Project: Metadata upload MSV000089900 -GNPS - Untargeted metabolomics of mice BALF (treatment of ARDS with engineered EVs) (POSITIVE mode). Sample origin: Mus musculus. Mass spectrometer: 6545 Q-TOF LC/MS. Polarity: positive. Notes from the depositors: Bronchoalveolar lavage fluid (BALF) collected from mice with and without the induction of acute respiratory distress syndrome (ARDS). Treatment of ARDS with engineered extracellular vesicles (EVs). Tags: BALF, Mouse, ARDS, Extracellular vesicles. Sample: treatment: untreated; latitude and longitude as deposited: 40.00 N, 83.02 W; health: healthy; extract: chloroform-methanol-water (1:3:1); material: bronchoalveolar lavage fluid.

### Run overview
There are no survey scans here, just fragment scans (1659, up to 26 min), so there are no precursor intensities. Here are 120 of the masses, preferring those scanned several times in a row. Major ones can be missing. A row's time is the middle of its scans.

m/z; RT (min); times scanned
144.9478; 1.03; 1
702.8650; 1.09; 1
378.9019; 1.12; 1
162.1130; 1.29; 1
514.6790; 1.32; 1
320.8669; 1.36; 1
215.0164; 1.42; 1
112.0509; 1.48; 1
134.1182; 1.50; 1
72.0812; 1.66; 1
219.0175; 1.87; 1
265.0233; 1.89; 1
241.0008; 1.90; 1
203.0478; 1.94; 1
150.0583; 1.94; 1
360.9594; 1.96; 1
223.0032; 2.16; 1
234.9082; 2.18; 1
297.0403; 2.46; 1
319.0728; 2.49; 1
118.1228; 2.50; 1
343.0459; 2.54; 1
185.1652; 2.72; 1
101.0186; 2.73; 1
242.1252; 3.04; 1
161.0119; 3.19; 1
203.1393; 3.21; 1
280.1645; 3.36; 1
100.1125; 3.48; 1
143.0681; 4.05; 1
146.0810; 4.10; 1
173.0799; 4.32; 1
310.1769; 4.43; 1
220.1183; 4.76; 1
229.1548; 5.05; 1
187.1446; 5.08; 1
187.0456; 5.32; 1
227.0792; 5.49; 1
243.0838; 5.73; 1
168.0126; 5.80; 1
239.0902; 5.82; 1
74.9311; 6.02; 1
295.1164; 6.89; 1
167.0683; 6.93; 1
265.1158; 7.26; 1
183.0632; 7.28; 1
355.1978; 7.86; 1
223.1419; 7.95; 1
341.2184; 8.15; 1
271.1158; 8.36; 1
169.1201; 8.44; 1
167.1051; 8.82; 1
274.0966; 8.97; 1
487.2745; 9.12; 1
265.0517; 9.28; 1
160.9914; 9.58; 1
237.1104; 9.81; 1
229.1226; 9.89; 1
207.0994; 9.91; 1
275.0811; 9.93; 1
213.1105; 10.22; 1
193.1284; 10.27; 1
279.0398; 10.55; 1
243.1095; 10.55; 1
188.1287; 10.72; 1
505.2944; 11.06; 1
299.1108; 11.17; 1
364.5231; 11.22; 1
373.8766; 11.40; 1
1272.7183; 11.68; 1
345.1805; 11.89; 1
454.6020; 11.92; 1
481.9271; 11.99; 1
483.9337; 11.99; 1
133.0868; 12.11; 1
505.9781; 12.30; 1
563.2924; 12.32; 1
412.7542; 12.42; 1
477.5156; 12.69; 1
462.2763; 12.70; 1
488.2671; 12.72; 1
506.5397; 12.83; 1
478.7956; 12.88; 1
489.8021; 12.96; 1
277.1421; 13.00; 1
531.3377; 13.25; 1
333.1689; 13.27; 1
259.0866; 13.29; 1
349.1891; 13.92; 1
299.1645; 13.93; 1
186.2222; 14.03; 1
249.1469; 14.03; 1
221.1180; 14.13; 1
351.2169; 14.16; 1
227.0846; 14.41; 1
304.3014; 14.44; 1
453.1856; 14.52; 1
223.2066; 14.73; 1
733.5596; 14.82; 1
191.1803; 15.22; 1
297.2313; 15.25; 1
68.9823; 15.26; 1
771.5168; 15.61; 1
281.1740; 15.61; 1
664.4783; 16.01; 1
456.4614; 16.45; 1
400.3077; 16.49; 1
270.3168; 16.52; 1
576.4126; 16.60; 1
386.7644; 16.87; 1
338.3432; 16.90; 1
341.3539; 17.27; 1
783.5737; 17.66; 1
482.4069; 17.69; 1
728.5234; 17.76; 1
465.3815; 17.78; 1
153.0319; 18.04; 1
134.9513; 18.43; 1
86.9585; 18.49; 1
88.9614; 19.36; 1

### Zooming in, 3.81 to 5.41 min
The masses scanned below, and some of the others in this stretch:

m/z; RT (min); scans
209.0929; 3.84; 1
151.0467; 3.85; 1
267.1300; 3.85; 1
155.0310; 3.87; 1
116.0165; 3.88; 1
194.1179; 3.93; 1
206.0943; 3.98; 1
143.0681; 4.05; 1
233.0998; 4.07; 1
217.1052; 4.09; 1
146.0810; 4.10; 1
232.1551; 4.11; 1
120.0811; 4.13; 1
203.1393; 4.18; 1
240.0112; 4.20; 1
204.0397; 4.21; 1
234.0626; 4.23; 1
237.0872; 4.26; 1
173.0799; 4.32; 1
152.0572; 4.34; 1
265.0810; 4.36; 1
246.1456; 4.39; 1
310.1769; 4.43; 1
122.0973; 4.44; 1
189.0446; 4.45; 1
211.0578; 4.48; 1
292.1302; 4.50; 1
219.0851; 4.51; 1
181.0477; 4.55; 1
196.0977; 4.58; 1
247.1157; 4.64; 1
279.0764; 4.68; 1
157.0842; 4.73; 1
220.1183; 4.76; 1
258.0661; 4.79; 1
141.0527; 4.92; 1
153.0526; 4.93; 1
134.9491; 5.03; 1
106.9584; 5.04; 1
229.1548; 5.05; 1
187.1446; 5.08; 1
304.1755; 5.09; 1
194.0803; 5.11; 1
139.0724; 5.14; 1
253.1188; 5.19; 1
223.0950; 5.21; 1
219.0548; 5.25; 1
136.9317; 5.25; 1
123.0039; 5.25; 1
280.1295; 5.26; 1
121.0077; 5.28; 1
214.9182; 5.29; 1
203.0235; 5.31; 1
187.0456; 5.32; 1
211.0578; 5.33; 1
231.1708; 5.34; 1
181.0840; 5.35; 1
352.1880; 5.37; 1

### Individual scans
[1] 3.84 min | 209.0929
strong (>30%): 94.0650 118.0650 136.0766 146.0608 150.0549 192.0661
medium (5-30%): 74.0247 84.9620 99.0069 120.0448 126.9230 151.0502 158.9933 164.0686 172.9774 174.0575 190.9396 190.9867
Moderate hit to Kynurenine, Nc1ccccc1C(=O)CC(N)C(=O)O; C10H12N2O3 as [M+H]+. The formula is firmer than the structure. Compound class: Organic oxygen compounds > Organooxygen compounds.
Peaks: 192.0661: C10H10NO3+ (loss of NH3); 150.0549: C8H8NO2+ (loss of C2H5NO); 146.0608: C9H8NO+ (loss of CH5NO2); 136.0766: C8H10NO+ (loss of C2H3NO2); 120.0448: C7H6NO+ (loss of C3H7NO2); 118.0650: C8H8N+ (loss of C2H5NO3); 99.0069: C4H3O3+ (loss of C6H10N2); 94.0650: C6H8N+ (loss of C4H5NO3); 74.0247: C2H4NO2+ (loss of C8H9NO)

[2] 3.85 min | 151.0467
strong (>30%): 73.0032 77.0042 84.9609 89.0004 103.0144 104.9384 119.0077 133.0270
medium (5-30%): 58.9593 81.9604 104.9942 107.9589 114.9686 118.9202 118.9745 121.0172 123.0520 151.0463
Neutral losses: CO to 123.0520.

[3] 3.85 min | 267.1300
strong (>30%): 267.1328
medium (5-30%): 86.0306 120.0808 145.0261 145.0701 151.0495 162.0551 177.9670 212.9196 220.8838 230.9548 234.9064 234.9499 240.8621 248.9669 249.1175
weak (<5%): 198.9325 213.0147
Neutral losses: H2O to 249.1175.

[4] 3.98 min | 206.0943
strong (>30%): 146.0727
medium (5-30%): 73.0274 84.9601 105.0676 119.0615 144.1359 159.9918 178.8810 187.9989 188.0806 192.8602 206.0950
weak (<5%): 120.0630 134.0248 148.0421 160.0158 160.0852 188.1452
Neutral losses: C2H4O2 to 146.0727. Candidate ion formulas, none certain: C10H12N3O2+ 0.57. If right, neutral C10H11N3O2, [M+H]+. Under C10H12N3O2+: fragments: 188.0806 C10H10N3O+, 119.0615 C7H7N2+, 73.0274 C3H5O2+.

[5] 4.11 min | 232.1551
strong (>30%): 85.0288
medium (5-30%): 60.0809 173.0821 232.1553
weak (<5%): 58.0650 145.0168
Lipid CAR 4:0 (C11H22NO4, [M]+), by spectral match. Compound class: acylcarnitine.
Peaks: 232.1553: C11H22NO4+ (precursor); 173.0821: C8H13O4+ (loss of C3H9N); 85.0288: C4H5O2+ (loss of C7H17NO2); 60.0809: C3H10N+ (loss of C8H12O4)

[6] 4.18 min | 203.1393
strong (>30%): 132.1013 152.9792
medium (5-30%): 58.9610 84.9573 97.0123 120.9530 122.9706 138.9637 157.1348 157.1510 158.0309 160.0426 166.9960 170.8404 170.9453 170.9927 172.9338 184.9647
Ion formula probably C9H19N2O3+. Some main peaks are unassigned, so the spectrum may be mixed.

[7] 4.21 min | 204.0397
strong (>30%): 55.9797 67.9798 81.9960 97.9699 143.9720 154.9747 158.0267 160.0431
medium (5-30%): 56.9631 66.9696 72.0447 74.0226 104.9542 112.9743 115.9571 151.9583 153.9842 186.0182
No confident match or formula.

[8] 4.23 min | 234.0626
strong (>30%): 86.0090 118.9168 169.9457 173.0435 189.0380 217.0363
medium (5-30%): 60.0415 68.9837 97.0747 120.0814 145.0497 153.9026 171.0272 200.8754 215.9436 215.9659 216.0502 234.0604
Neutral losses: NH3 to 217.0363, H2O to 216.0502.

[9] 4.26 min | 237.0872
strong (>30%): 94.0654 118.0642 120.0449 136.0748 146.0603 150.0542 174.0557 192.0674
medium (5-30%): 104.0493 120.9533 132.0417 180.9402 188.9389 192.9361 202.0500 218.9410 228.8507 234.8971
C11H12N2O4, [M+H]+: Formylkynurenine or an isomer (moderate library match). NC(CC(=O)c1ccccc1NC=O)C(=O)O. Class: Organooxygen compounds.
Peaks: 202.0500: C11H8NO3+ (loss of H2O + NH3); 174.0557: C10H8NO2+ (loss of CH5NO2); 150.0542: C8H8NO2+ (loss of C3H5NO2); 146.0603: C9H8NO+ (loss of C2H5NO3); 136.0748: C8H10NO+ (loss of C3H3NO3); 120.0449: C7H6NO+ (loss of C4H7NO3); 118.0642: C8H8N+ (loss of C3H5NO4); 104.0493: C7H6N+ (loss of C4H7NO4); 94.0654: C6H8N+ (loss of C5H5NO4)

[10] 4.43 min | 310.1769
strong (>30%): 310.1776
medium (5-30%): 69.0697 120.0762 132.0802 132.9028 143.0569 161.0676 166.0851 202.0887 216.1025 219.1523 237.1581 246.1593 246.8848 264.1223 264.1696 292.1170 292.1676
Ion formula probably C15H24N3O4+. The call may need more than this one scan.
Peaks: 310.1776: C15H24N3O4+ (precursor); 292.1676: C15H22N3O3+ (loss of H2O); 264.1696: C14H22N3O2+ (loss of CH2O2); 264.1223: C14H18NO4+ (loss of CH6N2); 246.1593: C14H20N3O+ (loss of CH2O2 + H2O); 237.1581: C13H21N2O2+ (loss of C2H3NO2); 216.1025: C13H14NO2+; 166.0851: C9H12NO2+ (loss of C6H12N2O2); 132.0802: C9H10N+ (loss of C6H14N2O4); 120.0762: C3H10N3O2+ (loss of C12H14O2); 69.0697: C5H9+
Candidates for C15H23N3O4 [M+H]+, with the chance of each: 31% Pro-Pro-Pro, O=C(O)C1CCCN1C(=O)C1CCCN1C(=O)C1CCCN1; 69% not listed

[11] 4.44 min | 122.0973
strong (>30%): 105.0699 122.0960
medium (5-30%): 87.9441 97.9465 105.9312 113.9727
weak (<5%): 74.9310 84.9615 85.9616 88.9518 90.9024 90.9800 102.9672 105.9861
Ion formula probably C8H12N+.

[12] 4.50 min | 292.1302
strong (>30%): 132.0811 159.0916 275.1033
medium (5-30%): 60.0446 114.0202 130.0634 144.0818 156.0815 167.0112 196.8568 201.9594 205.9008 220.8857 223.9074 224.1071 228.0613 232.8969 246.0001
Likely formula C14H17N3O4 ([M+H]+, ion C14H18N3O4+). Likely class: Carboxylic acids and derivatives.
Peaks: 275.1033: C14H15N2O4+ (loss of NH3); 159.0916: C10H11N2+ (loss of C4H7NO4); 156.0815: C11H10N+ (loss of C3H8N2O4); 144.0818: C10H10N+ (loss of C4H8N2O4); 132.0811: C9H10N+ (loss of C5H8N2O4); 60.0446: C2H6NO+
Candidates for C14H17N3O4 [M+H]+, with the chance of each: 22% Trp-Ser, NC(Cc1c[nH]c2ccccc12)C(=O)NC(CO)C(=O)O; 78% not listed

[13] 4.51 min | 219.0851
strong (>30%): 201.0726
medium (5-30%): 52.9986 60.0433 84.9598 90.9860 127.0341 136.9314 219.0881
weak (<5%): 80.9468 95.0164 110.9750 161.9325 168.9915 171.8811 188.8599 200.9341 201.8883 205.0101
Candidate ion formulas, none certain: C7H16NaO6+ 0.28.

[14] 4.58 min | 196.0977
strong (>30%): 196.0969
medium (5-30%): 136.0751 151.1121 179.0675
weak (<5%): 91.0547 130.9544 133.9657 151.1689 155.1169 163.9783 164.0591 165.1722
Ion formula probably C10H14NO3+.

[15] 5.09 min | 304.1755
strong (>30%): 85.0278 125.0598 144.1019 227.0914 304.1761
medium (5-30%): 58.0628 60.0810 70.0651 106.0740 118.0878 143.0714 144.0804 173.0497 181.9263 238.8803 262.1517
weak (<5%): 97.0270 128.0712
Lipid: CAR 7:1;O2 (C14H25NO6, [M+H]+).
Peaks: 304.1761: C14H26NO6+ (precursor); 227.0914: C11H15O5+; 144.1019: C7H14NO2+ (loss of C7H12O4); 144.0804: C10H10N+; 143.0714: C7H11O3+ (loss of C7H15NO3); 128.0712: C6H10NO2+ (loss of C8H16O4); 125.0598: C7H9O2+ (loss of C7H17NO4); 85.0278: C4H5O2+; 70.0651: C4H8N+; 60.0810: C3H10N+

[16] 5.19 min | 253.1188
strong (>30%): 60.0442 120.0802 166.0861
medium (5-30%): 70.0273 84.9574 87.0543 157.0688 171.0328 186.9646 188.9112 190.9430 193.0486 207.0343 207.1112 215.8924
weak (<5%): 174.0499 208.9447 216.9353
[M+H]+ of C12H16N2O4: Ser-phe, NC(CO)C(=O)NC(Cc1ccccc1)C(=O)O, or an isomer much like it. Likely class: Carboxylic acids and derivatives.
Peaks: 207.1112: C11H15N2O2+ (loss of CH2O2); 193.0486: C10H9O4+ (loss of C2H8N2); 166.0861: C9H12NO2+ (loss of C3H5NO2); 120.0802: C8H10N+ (loss of C4H7NO4); 87.0543: C3H7N2O+ (loss of C9H10O3); 60.0442: C2H6NO+ (loss of C10H11NO3)

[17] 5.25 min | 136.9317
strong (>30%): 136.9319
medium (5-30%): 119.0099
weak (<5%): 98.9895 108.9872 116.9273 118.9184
Likely inorganic or metal-containing ion. This scan alone may not settle the call.

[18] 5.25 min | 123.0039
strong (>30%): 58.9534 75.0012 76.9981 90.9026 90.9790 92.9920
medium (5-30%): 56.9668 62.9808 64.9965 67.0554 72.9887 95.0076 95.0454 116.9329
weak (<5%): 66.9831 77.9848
Neutral losses: CO to 95.0076, CH2O to 92.9920, CH2O2 to 76.9981, CH4S to 75.0012.

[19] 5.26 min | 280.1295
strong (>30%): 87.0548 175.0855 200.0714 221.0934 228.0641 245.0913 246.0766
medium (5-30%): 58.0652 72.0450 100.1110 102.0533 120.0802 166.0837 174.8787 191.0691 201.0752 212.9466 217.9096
[M+H]+ of C13H17N3O4; probably asparaginyl-phenylalanine, NC(=O)CC(N)C(=O)NC(Cc1ccccc1)C(=O)O or a near isomer. Likely class: Carboxylic acids and derivatives.
Peaks: 245.0913: C13H13N2O3+ (loss of H2O + NH3); 221.0934: C11H13N2O3+ (loss of C2H5NO); 200.0714: C12H10NO2+; 175.0855: C10H11N2O+ (loss of C3H7NO3); 120.0802: C8H10N+ (loss of C5H8N2O4); 100.1110: C6H14N+ (loss of C7H4N2O4); 87.0548: C3H7N2O+ (loss of C10H11NO3); 72.0450: C3H6NO+; 58.0652: C3H8N+

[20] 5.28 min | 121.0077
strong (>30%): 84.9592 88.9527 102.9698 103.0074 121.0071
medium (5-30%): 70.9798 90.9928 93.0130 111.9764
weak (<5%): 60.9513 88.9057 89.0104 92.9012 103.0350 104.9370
Likely inorganic or metal-containing ion.

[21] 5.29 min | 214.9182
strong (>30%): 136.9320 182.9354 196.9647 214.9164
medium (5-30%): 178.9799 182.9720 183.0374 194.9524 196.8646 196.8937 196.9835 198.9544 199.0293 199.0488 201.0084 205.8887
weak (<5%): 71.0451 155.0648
Likely inorganic or metal-containing ion. This scan alone may not settle the call.

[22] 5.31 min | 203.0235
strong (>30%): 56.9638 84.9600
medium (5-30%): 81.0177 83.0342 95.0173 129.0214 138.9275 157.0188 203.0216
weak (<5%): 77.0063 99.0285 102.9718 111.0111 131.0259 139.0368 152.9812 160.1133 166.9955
Likely inorganic or metal-containing ion.

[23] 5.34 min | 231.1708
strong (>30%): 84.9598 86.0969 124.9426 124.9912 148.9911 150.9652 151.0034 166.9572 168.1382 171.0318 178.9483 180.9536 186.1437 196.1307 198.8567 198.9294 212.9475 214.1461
Ion formula probably C11H23N2O3+. Some main peaks are unassigned, so the spectrum may be mixed.

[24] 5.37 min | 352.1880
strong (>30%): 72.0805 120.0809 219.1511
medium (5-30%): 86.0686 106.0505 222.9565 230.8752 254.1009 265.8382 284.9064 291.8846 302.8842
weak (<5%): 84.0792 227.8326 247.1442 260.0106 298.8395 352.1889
The ion is C17H26N3O5+.
Peaks: 352.1889: C17H26N3O5+ (precursor); 254.1009: C12H16NO5+ (loss of C5H10N2); 247.1442: C14H19N2O2+ (loss of C3H7NO3); 120.0809: C8H10N+; 106.0505: C3H8NO3+; 72.0805: C4H10N+
Candidates for C17H25N3O5 [M+H]+, with the chance of each: 11% Phe-Val-Ser, CC(C)C(NC(=O)C(N)Cc1ccccc1)C(=O)NC(CO)C(=O)O; 10% Phe-Ser-Val, CC(C)C(NC(=O)C(CO)NC(=O)C(N)Cc1ccccc1)C(=O)O; 8% Val-Phe-Ser, CC(C)C(N)C(=O)NC(Cc1ccccc1)C(=O)NC(CO)C(=O)O; 5% CCCC(N)C(=O)NC(Cc1ccccc1)C(=O)NC(CO)C(=O)O (in silico); 66% not listed

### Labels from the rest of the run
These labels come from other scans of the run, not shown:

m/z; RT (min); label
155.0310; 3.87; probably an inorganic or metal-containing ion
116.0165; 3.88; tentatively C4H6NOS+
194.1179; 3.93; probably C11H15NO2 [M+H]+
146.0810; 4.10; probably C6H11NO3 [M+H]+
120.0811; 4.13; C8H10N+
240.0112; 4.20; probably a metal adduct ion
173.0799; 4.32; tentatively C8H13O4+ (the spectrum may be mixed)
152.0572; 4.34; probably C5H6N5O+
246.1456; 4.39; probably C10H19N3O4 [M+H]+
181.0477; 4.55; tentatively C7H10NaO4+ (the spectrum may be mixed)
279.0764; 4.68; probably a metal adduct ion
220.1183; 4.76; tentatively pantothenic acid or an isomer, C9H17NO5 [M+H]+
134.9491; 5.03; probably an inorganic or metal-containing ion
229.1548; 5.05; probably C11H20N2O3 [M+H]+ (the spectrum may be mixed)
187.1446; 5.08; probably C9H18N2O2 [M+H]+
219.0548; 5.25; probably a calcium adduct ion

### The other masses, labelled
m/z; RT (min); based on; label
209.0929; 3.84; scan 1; tentatively Kynurenine or an isomer, C10H12N2O3 [M+H]+
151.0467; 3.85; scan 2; unknown
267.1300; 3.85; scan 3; unknown
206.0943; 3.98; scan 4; unknown
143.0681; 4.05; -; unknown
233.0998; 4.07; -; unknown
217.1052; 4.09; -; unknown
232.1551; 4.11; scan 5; putatively CAR 4:0, C11H22NO4 [M]+
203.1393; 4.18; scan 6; tentatively C9H19N2O3+ (the spectrum may be mixed)
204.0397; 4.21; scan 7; unknown
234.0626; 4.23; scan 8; unknown
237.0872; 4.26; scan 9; tentatively Formylkynurenine or an isomer, C11H12N2O4 [M+H]+
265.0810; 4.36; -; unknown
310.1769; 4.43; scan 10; tentatively C15H24N3O4+
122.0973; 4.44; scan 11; tentatively C8H12N+
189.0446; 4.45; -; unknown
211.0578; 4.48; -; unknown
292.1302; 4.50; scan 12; probably C14H17N3O4 [M+H]+
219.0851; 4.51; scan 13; unknown
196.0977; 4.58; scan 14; tentatively C10H14NO3+
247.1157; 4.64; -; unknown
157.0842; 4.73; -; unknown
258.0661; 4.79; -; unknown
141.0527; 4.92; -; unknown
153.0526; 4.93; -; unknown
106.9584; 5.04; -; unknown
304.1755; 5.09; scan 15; CAR 7:1;O2, C14H25NO6 [M+H]+
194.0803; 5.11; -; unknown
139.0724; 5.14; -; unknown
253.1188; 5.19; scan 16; Ser-phe or an isomer, C12H16N2O4 [M+H]+
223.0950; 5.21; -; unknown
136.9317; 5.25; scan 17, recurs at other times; probably an inorganic or metal-containing ion (perhaps background, or a peak's tail)
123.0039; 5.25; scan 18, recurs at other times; unknown (perhaps background, or a peak's tail)
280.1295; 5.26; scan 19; likely asparaginyl-phenylalanine or an isomer, C13H17N3O4 [M+H]+
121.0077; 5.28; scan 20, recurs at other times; probably an inorganic or metal-containing ion (perhaps background, or a peak's tail)
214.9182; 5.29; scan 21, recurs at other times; probably an inorganic or metal-containing ion (perhaps background, or a peak's tail)
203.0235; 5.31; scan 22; probably an inorganic or metal-containing ion
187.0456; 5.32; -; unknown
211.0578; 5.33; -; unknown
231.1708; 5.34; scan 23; tentatively C11H23N2O3+ (the spectrum may be mixed)
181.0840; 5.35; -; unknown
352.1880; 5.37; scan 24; C17H26N3O5+